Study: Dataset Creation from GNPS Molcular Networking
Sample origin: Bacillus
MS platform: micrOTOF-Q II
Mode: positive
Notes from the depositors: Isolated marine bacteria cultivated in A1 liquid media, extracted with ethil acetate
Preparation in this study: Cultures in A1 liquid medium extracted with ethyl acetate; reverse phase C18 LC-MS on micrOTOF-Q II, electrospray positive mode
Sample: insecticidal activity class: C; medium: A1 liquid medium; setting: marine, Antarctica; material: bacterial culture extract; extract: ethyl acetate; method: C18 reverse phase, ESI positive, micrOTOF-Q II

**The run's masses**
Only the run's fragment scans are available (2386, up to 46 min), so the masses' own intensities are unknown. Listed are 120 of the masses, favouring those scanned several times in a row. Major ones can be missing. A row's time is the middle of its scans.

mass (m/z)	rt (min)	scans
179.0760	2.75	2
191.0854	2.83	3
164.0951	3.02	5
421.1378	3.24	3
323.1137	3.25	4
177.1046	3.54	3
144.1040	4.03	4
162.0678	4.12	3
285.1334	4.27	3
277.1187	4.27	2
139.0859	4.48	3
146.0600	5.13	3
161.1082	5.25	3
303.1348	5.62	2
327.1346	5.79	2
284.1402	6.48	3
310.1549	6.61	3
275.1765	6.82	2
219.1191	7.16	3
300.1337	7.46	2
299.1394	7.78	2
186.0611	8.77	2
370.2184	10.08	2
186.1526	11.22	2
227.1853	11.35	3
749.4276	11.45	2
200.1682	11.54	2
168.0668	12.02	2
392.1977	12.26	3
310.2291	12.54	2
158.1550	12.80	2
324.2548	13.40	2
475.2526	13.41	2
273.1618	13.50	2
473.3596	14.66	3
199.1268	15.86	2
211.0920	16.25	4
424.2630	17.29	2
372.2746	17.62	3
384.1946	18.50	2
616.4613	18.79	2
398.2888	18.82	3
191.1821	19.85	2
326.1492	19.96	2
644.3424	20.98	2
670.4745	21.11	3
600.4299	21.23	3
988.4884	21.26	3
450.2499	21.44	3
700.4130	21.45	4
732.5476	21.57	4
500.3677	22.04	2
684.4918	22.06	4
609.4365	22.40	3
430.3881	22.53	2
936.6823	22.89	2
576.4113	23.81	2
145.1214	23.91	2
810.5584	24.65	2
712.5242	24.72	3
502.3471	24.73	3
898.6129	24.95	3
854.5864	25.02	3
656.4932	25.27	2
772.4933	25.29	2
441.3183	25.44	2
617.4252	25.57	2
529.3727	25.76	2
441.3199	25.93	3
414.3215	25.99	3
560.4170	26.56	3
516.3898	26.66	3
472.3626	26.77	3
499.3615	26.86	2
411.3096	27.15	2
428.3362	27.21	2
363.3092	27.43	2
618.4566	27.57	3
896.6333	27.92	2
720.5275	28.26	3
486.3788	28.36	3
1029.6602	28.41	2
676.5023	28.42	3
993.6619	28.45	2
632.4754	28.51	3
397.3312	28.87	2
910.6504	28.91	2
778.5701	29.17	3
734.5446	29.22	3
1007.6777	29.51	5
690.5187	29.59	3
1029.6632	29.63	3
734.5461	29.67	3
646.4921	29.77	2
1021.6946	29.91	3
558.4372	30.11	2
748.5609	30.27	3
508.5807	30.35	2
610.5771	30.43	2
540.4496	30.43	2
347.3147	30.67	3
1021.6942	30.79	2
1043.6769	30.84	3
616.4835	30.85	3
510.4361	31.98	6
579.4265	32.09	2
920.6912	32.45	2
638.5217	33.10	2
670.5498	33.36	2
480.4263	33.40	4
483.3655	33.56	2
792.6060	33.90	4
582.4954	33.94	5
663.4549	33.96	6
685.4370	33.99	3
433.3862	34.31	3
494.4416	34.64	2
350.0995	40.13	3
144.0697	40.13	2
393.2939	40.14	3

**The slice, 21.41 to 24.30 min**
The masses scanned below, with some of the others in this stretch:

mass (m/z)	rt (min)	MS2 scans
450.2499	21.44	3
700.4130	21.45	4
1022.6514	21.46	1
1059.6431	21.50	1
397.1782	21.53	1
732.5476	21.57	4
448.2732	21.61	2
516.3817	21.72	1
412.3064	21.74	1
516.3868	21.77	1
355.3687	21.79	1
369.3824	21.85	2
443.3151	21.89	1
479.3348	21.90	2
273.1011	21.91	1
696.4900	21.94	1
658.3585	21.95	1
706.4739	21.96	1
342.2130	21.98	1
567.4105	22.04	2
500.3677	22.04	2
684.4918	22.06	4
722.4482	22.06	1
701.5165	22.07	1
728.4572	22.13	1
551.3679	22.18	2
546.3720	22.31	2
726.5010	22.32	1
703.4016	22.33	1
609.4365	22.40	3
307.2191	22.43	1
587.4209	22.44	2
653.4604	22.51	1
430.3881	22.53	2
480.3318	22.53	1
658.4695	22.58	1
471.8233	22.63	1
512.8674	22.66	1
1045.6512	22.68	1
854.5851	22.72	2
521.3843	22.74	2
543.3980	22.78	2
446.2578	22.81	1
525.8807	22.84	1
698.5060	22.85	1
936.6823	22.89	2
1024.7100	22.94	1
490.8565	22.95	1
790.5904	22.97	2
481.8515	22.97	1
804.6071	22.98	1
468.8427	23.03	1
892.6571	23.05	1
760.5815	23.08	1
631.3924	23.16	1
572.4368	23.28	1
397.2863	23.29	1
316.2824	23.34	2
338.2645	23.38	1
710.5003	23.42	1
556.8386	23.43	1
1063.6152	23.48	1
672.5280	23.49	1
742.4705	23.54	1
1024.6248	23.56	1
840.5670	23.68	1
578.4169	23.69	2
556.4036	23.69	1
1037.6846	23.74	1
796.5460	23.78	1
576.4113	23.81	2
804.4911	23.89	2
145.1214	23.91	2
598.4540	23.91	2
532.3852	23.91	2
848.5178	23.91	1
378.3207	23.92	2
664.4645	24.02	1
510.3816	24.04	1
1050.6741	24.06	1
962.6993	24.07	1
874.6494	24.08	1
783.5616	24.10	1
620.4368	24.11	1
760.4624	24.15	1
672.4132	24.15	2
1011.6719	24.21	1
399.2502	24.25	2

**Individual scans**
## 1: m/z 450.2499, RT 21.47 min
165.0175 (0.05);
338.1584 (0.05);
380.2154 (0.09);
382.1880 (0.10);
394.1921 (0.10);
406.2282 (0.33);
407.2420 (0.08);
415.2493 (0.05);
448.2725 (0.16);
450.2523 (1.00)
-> Precursor loses HNCO to 407.2420, C5H8 to 382.1880.

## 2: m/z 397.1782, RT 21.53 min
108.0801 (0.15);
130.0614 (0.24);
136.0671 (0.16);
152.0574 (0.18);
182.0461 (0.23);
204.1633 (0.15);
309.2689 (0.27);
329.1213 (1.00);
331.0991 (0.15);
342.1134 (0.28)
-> Unassigned.

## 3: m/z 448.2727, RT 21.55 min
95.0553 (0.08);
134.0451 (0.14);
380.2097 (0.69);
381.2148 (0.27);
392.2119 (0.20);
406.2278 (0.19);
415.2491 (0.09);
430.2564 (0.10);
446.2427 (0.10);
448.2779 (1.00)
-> Candidate ion formulas, none certain: C22H42NO6S+ 0.26. Precursor loses H2O to 430.2564, C5H8 to 380.2097.

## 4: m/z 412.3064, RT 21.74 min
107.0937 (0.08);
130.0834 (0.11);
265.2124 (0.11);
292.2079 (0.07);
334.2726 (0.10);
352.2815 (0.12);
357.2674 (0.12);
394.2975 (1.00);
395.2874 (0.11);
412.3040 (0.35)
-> Tentative composition C23H42NO5+. Estimated probability 0.60.
Peak formulas, by exact mass: m/z 412.3040 precursor | m/z 394.2975 C23H40NO4+ loss of H2O | m/z 352.2815 C21H38NO3+ loss of C2H4O2 | m/z 334.2726 C21H36NO2+ loss of C2H6O3 | m/z 292.2079 C14H30NO5+ loss of C9H12 | m/z 265.2124 C17H29O2+ loss of C6H13NO3

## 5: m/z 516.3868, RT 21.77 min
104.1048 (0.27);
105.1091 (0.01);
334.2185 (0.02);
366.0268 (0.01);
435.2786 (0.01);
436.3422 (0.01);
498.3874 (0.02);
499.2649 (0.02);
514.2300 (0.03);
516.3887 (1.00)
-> Candidate ion formulas, none certain: C28H54NO7+ 0.09. By mass alone: 104.1048 C5H14NO+. Commonly read as 104.1048 (choline), though other structures fit.

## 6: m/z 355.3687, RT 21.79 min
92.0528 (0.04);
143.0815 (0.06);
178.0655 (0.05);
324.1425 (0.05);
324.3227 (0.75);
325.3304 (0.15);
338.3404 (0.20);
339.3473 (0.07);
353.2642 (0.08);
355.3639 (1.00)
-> Tentative composition C22H47N2O+. Estimated probability 0.58.
Ranked candidates for C22H46N2O [M+H]+: N-[3-(methylamino)propyl]octadecanamide, CCCCCCCCCCCCCCCCCC(=O)NCCCNC (14%) | N-methyl-N-[2-(methylamino)ethyl]octadecanamide, CCCCCCCCCCCCCCCCCC(=O)N(C)CCNC (3%) | something else (83%)
Peak formulas, by exact mass: m/z 355.3639 precursor | m/z 338.3404 C22H44NO+ loss of NH3 | m/z 324.3227 C21H42NO+ loss of CH5N

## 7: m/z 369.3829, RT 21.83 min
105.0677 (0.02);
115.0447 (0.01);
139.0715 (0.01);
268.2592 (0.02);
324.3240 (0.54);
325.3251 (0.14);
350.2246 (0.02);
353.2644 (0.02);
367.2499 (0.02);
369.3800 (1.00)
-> [M+H]+ of C23H48N2O; probably Stearamidopropyl dimethylamine, CCCCCCCCCCCCCCCCCC(=O)NCCCN(C)C or a near isomer. Estimated probability 0.76. Class: Fatty Acyls. A better scan would help confirm this.
Peak formulas, by exact mass: m/z 369.3800 precursor | m/z 324.3240 C21H42NO+ loss of C2H7N

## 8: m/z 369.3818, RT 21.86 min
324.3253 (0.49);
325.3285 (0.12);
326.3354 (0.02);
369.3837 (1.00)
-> Tentatively Stearamidopropyl dimethylamine, CCCCCCCCCCCCCCCCCC(=O)NCCCN(C)C or a related isomer (C23H48N2O, [M+H]+). A better scan would help confirm this. Estimated probability 0.64.
Peak formulas, by exact mass: m/z 369.3837 precursor | m/z 324.3253 C21H42NO+ loss of C2H7N

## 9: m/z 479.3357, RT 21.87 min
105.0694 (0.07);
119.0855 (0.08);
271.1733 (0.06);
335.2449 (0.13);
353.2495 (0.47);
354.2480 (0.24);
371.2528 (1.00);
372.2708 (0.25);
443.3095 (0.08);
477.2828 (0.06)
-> Tentative composition C28H47O6+. Much of the strong signal is not assigned to this ion.

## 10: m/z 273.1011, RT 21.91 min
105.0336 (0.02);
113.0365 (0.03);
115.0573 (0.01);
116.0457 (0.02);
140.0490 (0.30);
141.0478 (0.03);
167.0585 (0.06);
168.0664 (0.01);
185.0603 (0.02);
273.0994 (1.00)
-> C18H13N2O+; most likely C18H12N2O as [M+H]+. No structure assigned. Estimated probability 0.92.
Ranked candidates for C18H12N2O [M+H]+: phenyl(9H-pyrido[3,4-b]indol-1-yl)methanone, O=C(c1ccccc1)c1nccc2c1[nH]c1ccccc12 (12%) | something else (88%)
Peak formulas, by exact mass: m/z 273.0994 precursor | m/z 167.0585 C11H7N2+ loss of C7H6O | m/z 140.0490 C10H6N+ loss of C8H7NO | m/z 113.0365 C9H5+ loss of C9H8N2O | m/z 105.0336 C7H5O+ loss of C11H8N2

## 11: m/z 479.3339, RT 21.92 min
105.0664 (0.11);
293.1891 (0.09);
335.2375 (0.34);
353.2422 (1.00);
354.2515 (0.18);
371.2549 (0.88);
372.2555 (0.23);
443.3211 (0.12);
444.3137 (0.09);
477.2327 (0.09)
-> C28H47O6+; most likely C28H46O6 as [M+H]+. No structure assigned. Much of the strong signal is not assigned to this ion.

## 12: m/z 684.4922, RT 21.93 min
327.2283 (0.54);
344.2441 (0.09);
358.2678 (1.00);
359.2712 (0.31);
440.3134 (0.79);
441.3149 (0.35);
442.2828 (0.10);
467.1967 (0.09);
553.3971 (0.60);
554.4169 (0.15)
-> C35H66N5O8+; most likely C35H65N5O8 as [M+H]+. No structure assigned. A better scan would help confirm this. Estimated probability 0.88.
Peak formulas, by exact mass: m/z 554.4169 C30H56N3O6+ loss of C5H10N2O2 | m/z 440.3134 C23H42N3O5+ | m/z 358.2678 C18H36N3O4+

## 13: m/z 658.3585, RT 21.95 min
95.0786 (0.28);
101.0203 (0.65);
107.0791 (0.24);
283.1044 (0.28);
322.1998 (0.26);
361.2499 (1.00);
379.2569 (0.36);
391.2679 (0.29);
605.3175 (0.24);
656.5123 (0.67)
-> By mass alone: 107.0791 C3H11N2O2+.

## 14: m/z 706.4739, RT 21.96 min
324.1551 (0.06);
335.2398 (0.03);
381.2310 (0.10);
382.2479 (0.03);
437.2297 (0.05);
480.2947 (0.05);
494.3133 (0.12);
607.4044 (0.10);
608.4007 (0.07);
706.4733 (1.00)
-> C35H65N5NaO8+; most likely C35H65N5O8 as [M+Na]+. No structure assigned. Another ion of the same compound would help confirm this. Estimated probability 0.87.
Peak formulas, by exact mass: m/z 706.4733 precursor | m/z 437.2297 C22H33N2O7+

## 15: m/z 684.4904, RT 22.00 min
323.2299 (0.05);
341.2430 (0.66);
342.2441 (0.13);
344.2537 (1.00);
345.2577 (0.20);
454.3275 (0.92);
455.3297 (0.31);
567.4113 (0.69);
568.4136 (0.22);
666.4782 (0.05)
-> C35H66N5O8+; most likely C35H65N5O8 as [M+H]+. No structure assigned. Estimated probability 0.98.
Peak formulas, by exact mass: m/z 666.4782 C35H64N5O7+ loss of H2O | m/z 567.4113 C30H55N4O6+ loss of C5H11NO2 | m/z 454.3275 C24H44N3O5+

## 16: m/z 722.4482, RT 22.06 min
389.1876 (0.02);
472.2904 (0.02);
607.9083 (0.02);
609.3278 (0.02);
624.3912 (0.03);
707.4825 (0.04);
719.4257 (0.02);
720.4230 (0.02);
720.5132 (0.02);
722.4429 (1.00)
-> Comes out with scan 12, and together they fit one molecule, C35H65N5O8, as [M+H]+ there and [M+K]+ here. So this ion is probably C35H65KN5O8+.
Peak formulas, by exact mass: m/z 722.4429 precursor | m/z 609.3278 C28H50KN4O8+ loss of C7H15N

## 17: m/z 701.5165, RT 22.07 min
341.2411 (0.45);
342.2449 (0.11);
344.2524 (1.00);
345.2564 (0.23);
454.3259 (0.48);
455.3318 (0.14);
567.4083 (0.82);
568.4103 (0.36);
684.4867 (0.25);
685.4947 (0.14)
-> Comes out with scan 12, and the two masses fit one molecule, C35H65N5O8, as [M+H]+ there and [M+NH4]+ here. The ion is then C35H69N6O8+.
Peak formulas, by exact mass: m/z 684.4867 C35H66N5O8+ loss of NH3 | m/z 344.2524 C17H34N3O4+

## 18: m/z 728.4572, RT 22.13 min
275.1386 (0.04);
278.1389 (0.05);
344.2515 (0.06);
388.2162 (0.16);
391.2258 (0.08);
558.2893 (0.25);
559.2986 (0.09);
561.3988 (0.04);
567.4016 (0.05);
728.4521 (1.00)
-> This mass peaks at the same time as that of scan 12, and the two masses fit one molecule, C35H65N5O8, as [M+H]+ there and [M+2Na-H]+ here. Going by this scan only: Candidate ion formulas, none certain: C38H66NO12+ 0.18.

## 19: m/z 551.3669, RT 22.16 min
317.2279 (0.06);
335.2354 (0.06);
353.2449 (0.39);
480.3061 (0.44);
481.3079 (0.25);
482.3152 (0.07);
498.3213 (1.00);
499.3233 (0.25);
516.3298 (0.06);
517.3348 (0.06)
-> Tentative composition C30H51N2O7+. Estimated probability 0.66. Class: Steroids and steroid derivatives.
Peak formulas, by exact mass: m/z 516.3298 C30H46NO6+ loss of H2O + NH3 | m/z 498.3213 C30H44NO5+ loss of 2 H2O + NH3 | m/z 480.3061 C30H42NO4+ | m/z 353.2449 C19H33N2O4+ loss of C11H18O3 | m/z 317.2279 C17H33O5+

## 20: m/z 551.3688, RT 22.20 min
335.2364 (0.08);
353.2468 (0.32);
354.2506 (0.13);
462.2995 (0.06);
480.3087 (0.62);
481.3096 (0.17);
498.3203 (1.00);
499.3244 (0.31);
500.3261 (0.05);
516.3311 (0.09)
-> Tentative composition C30H51N2O7+. Estimated probability 0.66. Class: Steroids and steroid derivatives.
Peak formulas, by exact mass: m/z 516.3311 C30H46NO6+ loss of H2O + NH3 | m/z 498.3203 C30H44NO5+ loss of 2 H2O + NH3 | m/z 480.3087 C30H42NO4+ | m/z 462.2995 C30H40NO3+

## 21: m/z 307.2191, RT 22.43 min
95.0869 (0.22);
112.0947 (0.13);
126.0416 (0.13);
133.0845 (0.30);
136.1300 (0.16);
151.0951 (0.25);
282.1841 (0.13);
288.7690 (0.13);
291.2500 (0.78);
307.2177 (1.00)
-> By mass alone: 95.0869 C7H11+.

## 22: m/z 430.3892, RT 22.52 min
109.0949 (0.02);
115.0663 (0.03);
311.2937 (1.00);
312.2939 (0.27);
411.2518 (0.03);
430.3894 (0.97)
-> Tentatively bis(2-hydroxyethyl)-methyl-(2-octadecanoyloxyethyl)azanium, CCCCCCCCCCCCCCCCCC(=O)OCC[N+](C)(CCO)CCO or a related isomer (C25H52NO4, [M]+). A better scan would help confirm this. Estimated probability 0.56.
Peak formulas, by exact mass: m/z 430.3894 precursor | m/z 311.2937 C20H39O2+ loss of C5H13NO2

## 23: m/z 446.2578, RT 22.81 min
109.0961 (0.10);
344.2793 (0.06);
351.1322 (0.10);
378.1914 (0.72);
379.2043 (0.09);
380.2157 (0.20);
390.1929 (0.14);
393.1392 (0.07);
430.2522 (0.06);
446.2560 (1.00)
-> Precursor loses C4H8 to 390.1929, C5H8 to 378.1914.

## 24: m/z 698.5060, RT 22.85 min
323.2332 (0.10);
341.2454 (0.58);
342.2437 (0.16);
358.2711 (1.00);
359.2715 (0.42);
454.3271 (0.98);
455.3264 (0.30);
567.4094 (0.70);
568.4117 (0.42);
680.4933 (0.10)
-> Tentative composition C36H68N5O8+. Estimated probability 0.60.
Peak formulas, by exact mass: m/z 680.4933 C36H66N5O7+ loss of H2O | m/z 455.3264 C21H47N2O8+ | m/z 454.3271 C24H44N3O5+ | m/z 342.2437 C22H32NO2+

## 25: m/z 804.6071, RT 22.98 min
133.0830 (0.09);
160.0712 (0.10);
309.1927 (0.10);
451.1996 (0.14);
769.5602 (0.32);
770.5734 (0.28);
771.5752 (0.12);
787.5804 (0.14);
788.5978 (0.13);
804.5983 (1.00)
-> Precursor loses NH3 to 787.5804, H2O + NH3 to 769.5602.

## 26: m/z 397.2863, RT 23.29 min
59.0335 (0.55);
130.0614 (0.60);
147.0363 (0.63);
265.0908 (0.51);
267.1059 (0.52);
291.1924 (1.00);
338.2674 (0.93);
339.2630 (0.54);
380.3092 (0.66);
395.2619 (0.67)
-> Unassigned.

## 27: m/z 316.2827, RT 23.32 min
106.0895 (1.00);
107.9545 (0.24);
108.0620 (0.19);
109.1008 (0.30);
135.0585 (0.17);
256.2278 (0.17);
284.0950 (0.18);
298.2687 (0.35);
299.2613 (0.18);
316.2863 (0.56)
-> Composition C18H38NO3+; not identified further. A better scan would help confirm this.

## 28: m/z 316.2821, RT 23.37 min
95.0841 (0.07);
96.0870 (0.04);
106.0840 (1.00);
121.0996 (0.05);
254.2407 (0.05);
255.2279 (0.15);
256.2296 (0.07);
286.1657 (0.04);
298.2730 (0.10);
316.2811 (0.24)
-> C18H38NO3+; most likely C18H37NO3 as [M+H]+. No structure assigned. Estimated probability 0.94. Class: Fatty Acyls.
Ranked candidates for C18H37NO3 [M+H]+: N,N-bis(2-hydroxyethyl)tetradecanamide, CCCCCCCCCCCCCC(=O)N(CCO)CCO (51%) | something else (49%)
Peak formulas, by exact mass: m/z 316.2811 precursor | m/z 298.2730 C18H36NO2+ loss of H2O | m/z 255.2279 C16H31O2+ loss of C2H7NO | m/z 121.0996 C9H13+ | m/z 106.0840 C4H12NO2+ | m/z 95.0841 C7H11+

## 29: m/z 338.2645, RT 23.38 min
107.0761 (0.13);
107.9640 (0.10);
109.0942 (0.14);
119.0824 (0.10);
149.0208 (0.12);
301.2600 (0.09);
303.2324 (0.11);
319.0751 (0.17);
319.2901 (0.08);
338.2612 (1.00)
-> Elutes with scan 28, and together they fit one molecule, C18H37NO3, as [M+H]+ there and [M+Na]+ here. That would make the ion C18H37NNaO3+.

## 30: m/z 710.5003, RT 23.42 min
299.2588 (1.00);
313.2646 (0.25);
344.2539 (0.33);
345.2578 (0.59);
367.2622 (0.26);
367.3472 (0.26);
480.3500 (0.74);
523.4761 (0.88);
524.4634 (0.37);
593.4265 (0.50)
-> No confident match or formula.

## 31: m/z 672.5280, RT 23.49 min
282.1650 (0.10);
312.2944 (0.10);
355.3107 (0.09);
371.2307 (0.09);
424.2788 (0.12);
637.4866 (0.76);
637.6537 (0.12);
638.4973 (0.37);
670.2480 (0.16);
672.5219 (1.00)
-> Candidate ion formulas, none certain: C38H75NO6P+ 0.10. Precursor loses H2O + NH3 to 637.4866.

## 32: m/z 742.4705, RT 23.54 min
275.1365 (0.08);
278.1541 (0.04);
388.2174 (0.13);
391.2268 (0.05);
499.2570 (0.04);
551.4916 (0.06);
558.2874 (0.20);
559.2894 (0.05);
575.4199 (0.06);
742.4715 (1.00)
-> Candidate ion formulas, none certain: C39H68NO12+ 0.12.

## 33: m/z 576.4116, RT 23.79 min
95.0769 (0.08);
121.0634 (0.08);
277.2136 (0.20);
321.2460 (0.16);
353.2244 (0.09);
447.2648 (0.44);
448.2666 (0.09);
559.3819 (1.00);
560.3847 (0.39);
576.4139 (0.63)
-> Tentatively Anapoe-X-114, CC(C)(C)CC(C)(C)c1ccc(OCCOCCOCCOCCOCCOCCOCCOCCO)cc1 (C30H54O9, [M+NH4]+). Estimated probability 0.59.
Ranked candidates for C30H54O9 [M+NH4]+: Anapoe-X-114, CC(C)(C)CC(C)(C)c1ccc(OCCOCCOCCOCCOCCOCCOCCOCCO)cc1 (59%) | something else (41%)
Peak formulas, by exact mass: m/z 576.4139 precursor | m/z 559.3819 C30H55O9+ loss of NH3 | m/z 277.2136 C18H29O2+ | m/z 121.0634 C8H9O+

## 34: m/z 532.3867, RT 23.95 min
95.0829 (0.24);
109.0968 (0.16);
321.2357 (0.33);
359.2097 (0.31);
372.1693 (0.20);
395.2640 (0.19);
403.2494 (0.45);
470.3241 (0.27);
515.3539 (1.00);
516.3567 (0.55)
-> Tentative composition C28H54NO8+. A better scan would help confirm this.

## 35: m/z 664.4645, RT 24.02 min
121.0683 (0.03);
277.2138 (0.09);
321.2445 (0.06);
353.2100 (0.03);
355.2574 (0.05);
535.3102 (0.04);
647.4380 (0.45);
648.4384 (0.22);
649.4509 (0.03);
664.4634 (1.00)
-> C34H66NO11+; most likely C34H62O11 as [M+NH4]+. No structure assigned. Estimated probability 0.93.
Ranked candidates for C34H62O11 [M+NH4]+: Oxtoxynol-10, CC(C)(C)CC(C)(C)c1ccc(OCCOCCOCCOCCOCCOCCOCCOCCOCCOCCO)cc1 (48%) | CCCCCC(C)(C)c1ccc(OCCOCCOCCOCCOCCOCCOCCOCCOCCOCCO)cc1 (7%) | CCCCCCCCc1ccc(OCCOCCOCCOCCOCCOCCOCCOCCOCCOCCO)cc1 (4%) | CCCCCCCCc1ccccc1OCCOCCOCCOCCOCCOCCOCCOCCOCCOCCO (4%) | something else (37%)
Peak formulas, by exact mass: m/z 664.4634 precursor | m/z 647.4380 C34H63O11+ loss of NH3 | m/z 535.3102 C26H47O11+ loss of C8H19N | m/z 355.2574 C24H35O2+ | m/z 353.2100 C23H29O3+ | m/z 277.2138 C18H29O2+

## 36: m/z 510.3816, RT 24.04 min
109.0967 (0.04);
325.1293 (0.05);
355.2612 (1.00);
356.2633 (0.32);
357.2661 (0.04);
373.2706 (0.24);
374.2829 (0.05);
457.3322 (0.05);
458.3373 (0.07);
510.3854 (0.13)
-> C29H52NO6+; most likely C29H48O6 as [M+NH4]+. No structure assigned. Much of the strong signal is not assigned to this ion.

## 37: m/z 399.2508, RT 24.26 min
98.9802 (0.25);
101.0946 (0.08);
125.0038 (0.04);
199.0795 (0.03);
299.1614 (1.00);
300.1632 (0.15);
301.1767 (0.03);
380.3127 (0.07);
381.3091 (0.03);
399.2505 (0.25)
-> Tentatively Tri(butoxyethyl)phosphate, CCCCOCCOP(=O)(OCCOCCCC)OCCOCCCC (C18H39O7P, [M+H]+). Estimated probability 0.57. Class: Organic phosphoric acids and derivatives.
Ranked candidates for C18H39O7P [M+H]+: Tri(butoxyethyl)phosphate, CCCCOCCOP(=O)(OCCOCCCC)OCCOCCCC (63%) | something else (37%)
Peak formulas, by exact mass: m/z 399.2505 precursor | m/z 299.1614 C12H28O6P+ loss of C6H12O | m/z 101.0946 C6H13O+

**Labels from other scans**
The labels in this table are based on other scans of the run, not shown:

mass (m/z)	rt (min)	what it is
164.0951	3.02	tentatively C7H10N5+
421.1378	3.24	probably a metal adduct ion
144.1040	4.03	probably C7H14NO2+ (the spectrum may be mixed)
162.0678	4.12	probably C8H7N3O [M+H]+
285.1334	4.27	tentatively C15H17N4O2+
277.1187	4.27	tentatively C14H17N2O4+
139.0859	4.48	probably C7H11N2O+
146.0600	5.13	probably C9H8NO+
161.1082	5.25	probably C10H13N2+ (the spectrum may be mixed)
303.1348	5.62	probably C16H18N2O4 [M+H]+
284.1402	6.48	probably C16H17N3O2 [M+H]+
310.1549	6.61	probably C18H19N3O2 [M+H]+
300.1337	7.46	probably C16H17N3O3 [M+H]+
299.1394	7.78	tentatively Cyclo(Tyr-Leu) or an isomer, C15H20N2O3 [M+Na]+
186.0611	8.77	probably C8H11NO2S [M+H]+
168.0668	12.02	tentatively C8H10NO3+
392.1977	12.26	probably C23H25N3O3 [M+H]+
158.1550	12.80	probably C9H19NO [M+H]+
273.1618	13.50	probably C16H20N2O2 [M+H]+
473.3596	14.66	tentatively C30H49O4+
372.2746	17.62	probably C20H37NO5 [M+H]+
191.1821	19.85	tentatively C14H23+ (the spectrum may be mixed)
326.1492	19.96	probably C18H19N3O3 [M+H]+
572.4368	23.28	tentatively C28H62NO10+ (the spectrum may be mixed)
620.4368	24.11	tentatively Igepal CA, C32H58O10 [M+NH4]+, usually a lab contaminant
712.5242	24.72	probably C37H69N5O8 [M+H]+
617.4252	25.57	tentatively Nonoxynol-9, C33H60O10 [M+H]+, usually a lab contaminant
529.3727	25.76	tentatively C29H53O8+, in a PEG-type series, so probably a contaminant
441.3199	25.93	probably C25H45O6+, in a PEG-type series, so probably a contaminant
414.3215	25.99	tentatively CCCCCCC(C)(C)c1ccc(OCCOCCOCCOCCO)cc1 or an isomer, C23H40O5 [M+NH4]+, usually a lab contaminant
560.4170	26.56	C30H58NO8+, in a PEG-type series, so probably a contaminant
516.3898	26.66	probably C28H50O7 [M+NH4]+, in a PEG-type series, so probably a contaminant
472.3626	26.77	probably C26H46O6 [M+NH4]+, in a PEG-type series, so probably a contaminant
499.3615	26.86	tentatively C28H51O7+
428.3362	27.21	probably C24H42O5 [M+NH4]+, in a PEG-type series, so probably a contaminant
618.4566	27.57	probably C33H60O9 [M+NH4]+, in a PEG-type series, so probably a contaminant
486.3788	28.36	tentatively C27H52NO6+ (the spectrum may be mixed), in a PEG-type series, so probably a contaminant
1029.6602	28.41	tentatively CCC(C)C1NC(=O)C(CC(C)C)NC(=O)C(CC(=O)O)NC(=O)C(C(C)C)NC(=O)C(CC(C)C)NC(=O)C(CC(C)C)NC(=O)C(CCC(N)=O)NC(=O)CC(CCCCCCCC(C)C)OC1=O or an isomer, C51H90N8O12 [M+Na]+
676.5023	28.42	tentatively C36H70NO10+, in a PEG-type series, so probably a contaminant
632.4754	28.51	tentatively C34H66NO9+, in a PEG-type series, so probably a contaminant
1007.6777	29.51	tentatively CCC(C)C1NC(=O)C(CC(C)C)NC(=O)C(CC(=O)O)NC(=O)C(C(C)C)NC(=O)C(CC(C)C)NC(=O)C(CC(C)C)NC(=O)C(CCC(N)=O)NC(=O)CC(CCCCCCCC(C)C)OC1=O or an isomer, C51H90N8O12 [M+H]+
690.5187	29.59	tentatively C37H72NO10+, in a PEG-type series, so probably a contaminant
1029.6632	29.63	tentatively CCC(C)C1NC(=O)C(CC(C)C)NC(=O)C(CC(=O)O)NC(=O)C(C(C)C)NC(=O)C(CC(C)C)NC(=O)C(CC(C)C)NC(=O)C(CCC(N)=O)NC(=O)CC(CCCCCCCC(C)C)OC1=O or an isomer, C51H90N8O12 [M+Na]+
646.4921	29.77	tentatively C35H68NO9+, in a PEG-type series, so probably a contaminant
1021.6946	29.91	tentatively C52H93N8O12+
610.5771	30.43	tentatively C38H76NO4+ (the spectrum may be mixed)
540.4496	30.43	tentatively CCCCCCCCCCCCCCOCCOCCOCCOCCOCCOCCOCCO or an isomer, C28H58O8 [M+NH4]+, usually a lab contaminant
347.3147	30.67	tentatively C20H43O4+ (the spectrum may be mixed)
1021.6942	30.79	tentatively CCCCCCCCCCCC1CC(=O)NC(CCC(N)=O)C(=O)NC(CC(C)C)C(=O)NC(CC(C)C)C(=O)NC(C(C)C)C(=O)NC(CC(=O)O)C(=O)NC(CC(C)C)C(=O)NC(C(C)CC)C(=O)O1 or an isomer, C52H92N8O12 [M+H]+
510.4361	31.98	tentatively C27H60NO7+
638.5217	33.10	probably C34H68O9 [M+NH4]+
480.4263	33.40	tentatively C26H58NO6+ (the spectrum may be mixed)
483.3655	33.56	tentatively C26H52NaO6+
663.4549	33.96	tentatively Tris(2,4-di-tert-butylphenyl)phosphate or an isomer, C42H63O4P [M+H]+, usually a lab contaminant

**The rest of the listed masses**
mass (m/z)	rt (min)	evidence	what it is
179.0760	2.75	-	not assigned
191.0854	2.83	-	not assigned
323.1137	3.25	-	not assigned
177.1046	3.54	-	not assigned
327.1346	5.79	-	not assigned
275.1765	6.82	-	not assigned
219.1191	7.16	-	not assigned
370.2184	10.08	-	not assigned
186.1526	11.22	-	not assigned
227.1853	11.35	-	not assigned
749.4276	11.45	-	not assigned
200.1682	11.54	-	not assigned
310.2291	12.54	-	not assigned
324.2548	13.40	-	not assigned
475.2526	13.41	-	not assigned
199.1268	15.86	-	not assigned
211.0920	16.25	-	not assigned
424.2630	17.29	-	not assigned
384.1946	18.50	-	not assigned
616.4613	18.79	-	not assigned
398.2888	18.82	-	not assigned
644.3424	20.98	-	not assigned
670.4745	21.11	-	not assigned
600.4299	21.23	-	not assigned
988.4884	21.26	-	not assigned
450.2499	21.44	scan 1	not assigned
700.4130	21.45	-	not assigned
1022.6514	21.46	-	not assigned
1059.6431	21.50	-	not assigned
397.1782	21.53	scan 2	not assigned
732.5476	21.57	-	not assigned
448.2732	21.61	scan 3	not assigned
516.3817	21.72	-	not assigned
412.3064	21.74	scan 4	tentatively C23H42NO5+
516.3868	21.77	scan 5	not assigned
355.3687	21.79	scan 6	tentatively C22H47N2O+
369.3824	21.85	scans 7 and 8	likely Stearamidopropyl dimethylamine or an isomer, C23H48N2O [M+H]+, usually a lab contaminant
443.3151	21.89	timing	probably [M+H-2H2O]+ of the molecule that gives 479.3348 (C28H46O6)
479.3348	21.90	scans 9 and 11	probably C28H46O6 [M+H]+ (the spectrum may be mixed)
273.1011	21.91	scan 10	probably C18H12N2O [M+H]+
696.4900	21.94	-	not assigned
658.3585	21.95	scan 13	not assigned
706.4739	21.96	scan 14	probably C35H65N5O8 [M+Na]+
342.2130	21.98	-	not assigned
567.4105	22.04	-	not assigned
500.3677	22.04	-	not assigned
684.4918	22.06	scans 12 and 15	probably C35H65N5O8 [M+H]+
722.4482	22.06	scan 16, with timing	probably [M+K]+ of the molecule that gives 684.4918 (C35H65N5O8)
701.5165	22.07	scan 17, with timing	probably [M+NH4]+ of the molecule that gives 684.4918 (C35H65N5O8)
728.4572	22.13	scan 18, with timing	probably [M+2Na-H]+ of the molecule that gives 684.4918 (C35H65N5O8)
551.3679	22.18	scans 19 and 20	tentatively C30H51N2O7+
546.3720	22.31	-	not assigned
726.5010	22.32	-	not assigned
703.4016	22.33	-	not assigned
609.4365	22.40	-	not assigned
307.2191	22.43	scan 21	not assigned
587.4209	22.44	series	likely a PEG-type polymer or detergent, in a series 44.026 Da apart in neutral mass
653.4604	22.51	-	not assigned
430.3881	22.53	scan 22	tentatively bis(2-hydroxyethyl)-methyl-(2-octadecanoyloxyethyl)azanium or an isomer, C25H52NO4 [M]+, usually a lab contaminant
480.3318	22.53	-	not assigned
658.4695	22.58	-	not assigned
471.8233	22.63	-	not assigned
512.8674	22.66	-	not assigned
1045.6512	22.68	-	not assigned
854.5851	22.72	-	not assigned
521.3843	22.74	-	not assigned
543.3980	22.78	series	likely a PEG-type polymer or detergent, in a series 44.026 Da apart in neutral mass
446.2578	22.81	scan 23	not assigned
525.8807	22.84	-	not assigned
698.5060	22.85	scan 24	tentatively C36H68N5O8+
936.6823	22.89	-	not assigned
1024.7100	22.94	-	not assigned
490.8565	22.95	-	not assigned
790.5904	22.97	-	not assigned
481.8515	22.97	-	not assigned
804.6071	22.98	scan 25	not assigned
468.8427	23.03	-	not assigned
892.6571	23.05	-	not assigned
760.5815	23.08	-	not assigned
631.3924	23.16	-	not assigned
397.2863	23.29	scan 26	not assigned
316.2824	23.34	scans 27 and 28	probably C18H37NO3 [M+H]+
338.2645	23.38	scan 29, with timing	probably [M+Na]+ of the molecule that gives 316.2824 (C18H37NO3)
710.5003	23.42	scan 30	not assigned
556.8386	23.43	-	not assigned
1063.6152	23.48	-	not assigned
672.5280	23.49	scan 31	not assigned
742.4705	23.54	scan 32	not assigned
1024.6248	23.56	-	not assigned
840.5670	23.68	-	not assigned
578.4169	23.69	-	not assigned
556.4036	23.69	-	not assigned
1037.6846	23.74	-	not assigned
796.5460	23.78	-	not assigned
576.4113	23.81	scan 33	tentatively Anapoe-X-114, C30H54O9 [M+NH4]+, usually a lab contaminant
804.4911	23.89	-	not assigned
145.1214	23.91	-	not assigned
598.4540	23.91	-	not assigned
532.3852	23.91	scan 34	tentatively C28H54NO8+
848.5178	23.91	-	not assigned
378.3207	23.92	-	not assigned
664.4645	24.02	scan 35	probably C34H62O11 [M+NH4]+
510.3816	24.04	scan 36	probably C29H48O6 [M+NH4]+ (the spectrum may be mixed)
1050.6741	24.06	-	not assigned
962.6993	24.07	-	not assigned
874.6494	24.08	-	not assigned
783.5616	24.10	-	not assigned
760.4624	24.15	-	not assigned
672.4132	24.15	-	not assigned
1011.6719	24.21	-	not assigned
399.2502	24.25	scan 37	tentatively Tri(butoxyethyl)phosphate, C18H39O7P [M+H]+, usually a lab contaminant
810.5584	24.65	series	likely a PEG-type polymer or detergent, in a series 44.026 Da apart in neutral mass
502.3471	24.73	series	likely a PEG-type polymer or detergent, in a series 44.026 Da apart in neutral mass
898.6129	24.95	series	likely a PEG-type polymer or detergent, in a series 44.026 Da apart in neutral mass
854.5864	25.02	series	likely a PEG-type polymer or detergent, in a series 44.026 Da apart in neutral mass
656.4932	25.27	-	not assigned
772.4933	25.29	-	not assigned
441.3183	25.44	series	likely a PEG-type polymer or detergent, in a series 44.026 Da apart in neutral mass
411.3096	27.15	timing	probably [M+H]+ of the molecule that gives 428.3362 (C24H42O5), in a PEG-type series, so probably a contaminant
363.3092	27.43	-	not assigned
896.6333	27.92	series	likely a PEG-type polymer or detergent, in a series 44.026 Da apart in neutral mass
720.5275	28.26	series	likely a PEG-type polymer or detergent, in a series 44.026 Da apart in neutral mass
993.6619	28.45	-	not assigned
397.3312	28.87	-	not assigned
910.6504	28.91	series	likely a PEG-type polymer or detergent, in a series 44.026 Da apart in neutral mass
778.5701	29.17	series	likely a PEG-type polymer or detergent, in a series 44.026 Da apart in neutral mass
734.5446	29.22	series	likely a PEG-type polymer or detergent, in a series 44.026 Da apart in neutral mass
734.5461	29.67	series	likely a PEG-type polymer or detergent, in a series 44.026 Da apart in neutral mass
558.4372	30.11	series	likely a PEG-type polymer or detergent, in a series 44.026 Da apart in neutral mass
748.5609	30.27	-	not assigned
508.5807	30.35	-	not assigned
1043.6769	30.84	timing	probably [M+Na]+ of the molecule that gives 1021.6942 (C52H92N8O12)
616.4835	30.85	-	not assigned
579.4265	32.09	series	likely a PEG-type polymer or detergent, in a series 44.026 Da apart in neutral mass
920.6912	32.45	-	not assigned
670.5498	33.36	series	likely a PEG-type polymer or detergent, in a series 44.026 Da apart in neutral mass
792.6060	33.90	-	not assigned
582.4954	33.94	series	likely a PEG-type polymer or detergent, in a series 44.026 Da apart in neutral mass
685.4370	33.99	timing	probably [M+Na]+ of the molecule that gives 663.4549 (tentatively Tris(2,4-di-tert-butylphenyl)phosphate or an isomer), usually a lab contaminant
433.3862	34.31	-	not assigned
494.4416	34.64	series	likely a PEG-type polymer or detergent, in a series 44.026 Da apart in neutral mass
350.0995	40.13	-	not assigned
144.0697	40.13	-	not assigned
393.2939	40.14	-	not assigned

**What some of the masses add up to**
- At 21.90 min, 2 masses probably come from one molecule, C28H46O6: 479.3348 [M+H]+ and 443.3151 [M+H-2H2O]+.
- At 22.06 min, 4 masses probably come from one molecule, C35H65N5O8: 684.4918 [M+H]+, 701.5165 [M+NH4]+, 722.4482 [M+K]+ and 728.4572 [M+2Na-H]+.
- At 23.34 min, 2 masses probably come from one molecule, C18H37NO3: 316.2824 [M+H]+ and 338.2645 [M+Na]+.
- At 27.21 min, 2 masses probably come from one molecule, C24H42O5, in a PEG-type series, so probably a contaminant: 428.3362 [M+NH4]+ and 411.3096 [M+H]+.
- At 30.79 min, 2 masses probably come from one molecule, tentatively CCCCCCCCCCCC1CC(=O)NC(CCC(N)=O)C(=O)NC(CC(C)C)C(=O)NC(CC(C)C)C(=O)NC(C(C)C)C(=O)NC(CC(=O)O)C(=O)NC(CC(C)C)C(=O)NC(C(C)CC)C(=O)O1 or an isomer (C52H92N8O12): 1021.6942 [M+H]+ and 1043.6769 [M+Na]+.
- At 33.96 min, 2 masses probably come from one molecule, tentatively Tris(2,4-di-tert-butylphenyl)phosphate or an isomer (C42H63O4P), usually a lab contaminant: 663.4549 [M+H]+ and 685.4370 [M+Na]+.